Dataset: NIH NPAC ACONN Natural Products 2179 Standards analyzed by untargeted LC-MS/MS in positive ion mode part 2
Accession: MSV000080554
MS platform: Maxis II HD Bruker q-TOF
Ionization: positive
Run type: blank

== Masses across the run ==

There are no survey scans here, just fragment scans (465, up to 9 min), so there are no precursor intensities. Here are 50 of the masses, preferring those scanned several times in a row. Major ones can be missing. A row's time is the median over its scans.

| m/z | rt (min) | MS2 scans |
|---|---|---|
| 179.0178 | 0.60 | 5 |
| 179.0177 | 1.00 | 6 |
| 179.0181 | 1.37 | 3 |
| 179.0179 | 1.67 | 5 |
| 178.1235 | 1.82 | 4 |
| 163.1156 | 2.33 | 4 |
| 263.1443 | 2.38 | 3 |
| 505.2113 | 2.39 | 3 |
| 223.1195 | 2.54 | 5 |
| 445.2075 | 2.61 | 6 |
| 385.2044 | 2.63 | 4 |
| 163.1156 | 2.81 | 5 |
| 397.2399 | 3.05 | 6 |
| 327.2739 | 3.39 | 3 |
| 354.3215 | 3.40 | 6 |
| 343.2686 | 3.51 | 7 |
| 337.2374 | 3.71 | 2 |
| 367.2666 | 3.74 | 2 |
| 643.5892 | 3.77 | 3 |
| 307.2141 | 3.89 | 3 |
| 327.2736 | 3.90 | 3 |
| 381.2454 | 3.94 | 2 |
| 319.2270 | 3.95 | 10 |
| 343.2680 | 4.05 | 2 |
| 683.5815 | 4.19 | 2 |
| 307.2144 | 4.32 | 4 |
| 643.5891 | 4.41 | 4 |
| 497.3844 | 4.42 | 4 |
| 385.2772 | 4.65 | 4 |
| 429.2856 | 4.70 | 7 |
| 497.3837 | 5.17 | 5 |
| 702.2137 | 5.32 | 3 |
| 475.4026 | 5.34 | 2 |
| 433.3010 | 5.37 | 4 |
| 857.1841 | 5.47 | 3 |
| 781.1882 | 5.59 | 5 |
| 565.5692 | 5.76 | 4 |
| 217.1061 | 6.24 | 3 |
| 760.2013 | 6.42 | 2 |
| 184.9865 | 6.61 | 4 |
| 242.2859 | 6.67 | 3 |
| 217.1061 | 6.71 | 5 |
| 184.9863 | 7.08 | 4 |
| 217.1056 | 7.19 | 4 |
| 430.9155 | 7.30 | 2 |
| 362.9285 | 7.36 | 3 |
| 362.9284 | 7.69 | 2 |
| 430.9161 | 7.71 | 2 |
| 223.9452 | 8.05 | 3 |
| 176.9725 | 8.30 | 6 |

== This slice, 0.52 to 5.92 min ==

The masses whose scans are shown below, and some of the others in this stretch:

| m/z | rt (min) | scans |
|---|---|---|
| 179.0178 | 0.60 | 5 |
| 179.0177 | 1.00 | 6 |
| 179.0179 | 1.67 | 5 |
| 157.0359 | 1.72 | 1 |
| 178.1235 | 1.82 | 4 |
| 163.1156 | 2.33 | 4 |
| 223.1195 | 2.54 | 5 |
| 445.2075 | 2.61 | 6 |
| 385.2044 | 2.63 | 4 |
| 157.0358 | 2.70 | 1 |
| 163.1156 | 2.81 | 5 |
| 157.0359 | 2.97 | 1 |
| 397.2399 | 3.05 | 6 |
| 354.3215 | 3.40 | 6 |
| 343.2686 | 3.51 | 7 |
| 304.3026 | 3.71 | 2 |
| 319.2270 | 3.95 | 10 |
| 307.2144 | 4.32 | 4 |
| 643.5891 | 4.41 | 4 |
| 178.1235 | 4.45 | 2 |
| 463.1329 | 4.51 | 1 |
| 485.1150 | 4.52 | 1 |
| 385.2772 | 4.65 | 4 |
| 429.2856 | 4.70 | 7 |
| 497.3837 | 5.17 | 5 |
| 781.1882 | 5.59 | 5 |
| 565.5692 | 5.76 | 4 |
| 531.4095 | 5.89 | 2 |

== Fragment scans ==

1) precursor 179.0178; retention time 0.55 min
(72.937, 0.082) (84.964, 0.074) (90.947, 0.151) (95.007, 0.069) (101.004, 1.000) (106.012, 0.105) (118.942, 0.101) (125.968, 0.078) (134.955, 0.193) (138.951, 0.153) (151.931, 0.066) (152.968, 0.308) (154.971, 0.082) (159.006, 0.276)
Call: Ion formula C4H12NaO2S2+; adduct and structure open. Another ion of the same compound would help confirm this. Confidence 0.95.

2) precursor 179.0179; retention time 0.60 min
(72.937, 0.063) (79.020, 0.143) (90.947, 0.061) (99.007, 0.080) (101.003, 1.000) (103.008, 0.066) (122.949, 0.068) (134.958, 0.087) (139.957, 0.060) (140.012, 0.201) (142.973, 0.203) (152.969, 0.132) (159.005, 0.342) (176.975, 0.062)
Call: Ion formula C4H12NaO2S2+; adduct and structure open. Another ion of the same compound would help confirm this. Confidence 0.91.

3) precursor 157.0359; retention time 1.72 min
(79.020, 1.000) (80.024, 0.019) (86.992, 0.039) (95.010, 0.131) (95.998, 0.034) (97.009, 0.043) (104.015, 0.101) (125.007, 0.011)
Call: Ion formula C4H13O2S2+; adduct and structure open. Confidence 0.97.

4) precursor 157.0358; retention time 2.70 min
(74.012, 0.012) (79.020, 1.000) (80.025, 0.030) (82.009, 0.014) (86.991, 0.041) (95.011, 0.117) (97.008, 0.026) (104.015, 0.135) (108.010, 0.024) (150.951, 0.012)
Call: Ion formula C4H13O2S2+; adduct and structure open. Confidence 0.97.

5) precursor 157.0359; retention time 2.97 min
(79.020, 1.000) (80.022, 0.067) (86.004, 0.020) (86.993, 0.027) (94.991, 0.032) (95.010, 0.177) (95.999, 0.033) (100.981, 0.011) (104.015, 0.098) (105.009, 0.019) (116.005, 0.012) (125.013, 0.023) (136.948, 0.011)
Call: Ion formula C4H13O2S2+; adduct and structure open. Confidence 0.97.

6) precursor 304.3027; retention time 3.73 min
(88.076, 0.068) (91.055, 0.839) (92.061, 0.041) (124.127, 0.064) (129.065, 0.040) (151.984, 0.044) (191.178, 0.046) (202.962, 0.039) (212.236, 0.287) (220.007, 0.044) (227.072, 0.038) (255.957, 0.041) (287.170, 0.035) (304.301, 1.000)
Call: Ion formula C21H38N+; adduct and structure open. Confidence 0.94. Likely class: Benzene and substituted derivatives.

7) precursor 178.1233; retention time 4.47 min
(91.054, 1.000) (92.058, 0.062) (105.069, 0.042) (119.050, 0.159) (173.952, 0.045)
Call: Ion formula C11H16NO+; adduct and structure open. Confidence 0.99.
Structure candidates for C11H16NO [M]+, most likely first: 0.26 (2-formylphenyl)methyl-trimethylazanium, C[N+](C)(C)Cc1ccccc1C=O; 0.25 (4-formylphenyl)methyl-trimethylazanium, C[N+](C)(C)Cc1ccc(C=O)cc1; 0.05 trimethyl-(2-oxo-1-phenylethyl)azanium, C[N+](C)(C)C(C=O)c1ccccc1; 0.05 trimethyl(phenacyl)azanium, C[N+](C)(C)CC(=O)c1ccccc1; 0.39 none of these

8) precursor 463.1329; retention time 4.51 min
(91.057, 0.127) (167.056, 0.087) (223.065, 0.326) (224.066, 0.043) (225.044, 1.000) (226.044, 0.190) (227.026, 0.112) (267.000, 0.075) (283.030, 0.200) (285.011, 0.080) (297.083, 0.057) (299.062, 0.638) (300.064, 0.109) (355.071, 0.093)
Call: Likely siloxane background ion. Confidence 0.92.

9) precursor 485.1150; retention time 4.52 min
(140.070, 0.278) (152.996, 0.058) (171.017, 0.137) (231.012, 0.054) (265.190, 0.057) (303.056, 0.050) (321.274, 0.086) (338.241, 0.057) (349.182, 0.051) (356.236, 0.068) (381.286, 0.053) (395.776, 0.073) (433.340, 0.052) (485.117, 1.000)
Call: Ion formula C23H21F3N2NaO3S+; adduct and structure open. Another ion of the same compound would help confirm this. Confidence 0.90.

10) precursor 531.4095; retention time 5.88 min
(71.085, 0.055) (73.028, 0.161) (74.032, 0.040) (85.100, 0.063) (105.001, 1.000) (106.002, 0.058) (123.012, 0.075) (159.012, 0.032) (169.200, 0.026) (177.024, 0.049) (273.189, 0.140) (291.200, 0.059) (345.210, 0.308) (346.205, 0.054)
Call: Ion C30H59O5S+, likely [M+H]+ of C30H58O5S; structure open. Confidence 0.98. Likely class: Carboxylic acids and derivatives.
Structure candidates for C30H58O5S [M+H]+, most likely first: 0.44 Didodecyl 3,3'-sulphinylbispropionate, CCCCCCCCCCCCOC(=O)CC[S+]([O-])CCC(=O)OCCCCCCCCCCCC; 0.04 CCCCCCCCCCCCOC(=O)CCSCCC(=O)OCCCCCCC(O)CCCCC; 0.03 CCCCCCCCCCCCOC(=O)CCSCC(O)C(=O)OCCCCCCCCCCCC; 0.03 CCCCCCCCCCCCOC(=O)CCSCCC(=O)OCCCCCCCCCCCCO (in silico); 0.46 none of these

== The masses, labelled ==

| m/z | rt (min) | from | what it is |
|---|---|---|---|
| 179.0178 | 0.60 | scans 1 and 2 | probably C4H12NaO2S2+ |
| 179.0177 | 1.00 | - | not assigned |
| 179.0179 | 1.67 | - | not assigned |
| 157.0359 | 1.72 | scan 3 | C4H13O2S2+ |
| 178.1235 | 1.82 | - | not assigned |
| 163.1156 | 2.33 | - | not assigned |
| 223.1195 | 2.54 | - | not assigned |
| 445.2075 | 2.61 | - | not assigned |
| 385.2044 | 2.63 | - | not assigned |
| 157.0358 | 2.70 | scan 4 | C4H13O2S2+ |
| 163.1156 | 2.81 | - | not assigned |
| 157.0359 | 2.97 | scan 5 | C4H13O2S2+ |
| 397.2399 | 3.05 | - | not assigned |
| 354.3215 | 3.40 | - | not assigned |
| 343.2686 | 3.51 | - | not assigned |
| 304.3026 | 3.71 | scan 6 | C21H38N+ |
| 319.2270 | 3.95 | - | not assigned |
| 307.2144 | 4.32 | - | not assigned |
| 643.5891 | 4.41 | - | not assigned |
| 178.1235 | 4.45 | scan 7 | C11H16NO+ |
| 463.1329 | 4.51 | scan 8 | probably a siloxane background ion |
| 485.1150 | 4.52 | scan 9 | probably C23H21F3N2NaO3S+ |
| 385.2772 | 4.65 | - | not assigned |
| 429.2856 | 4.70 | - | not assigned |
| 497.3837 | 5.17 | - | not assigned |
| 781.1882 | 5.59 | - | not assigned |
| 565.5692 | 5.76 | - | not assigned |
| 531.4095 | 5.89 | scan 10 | probably C30H58O5S [M+H]+ |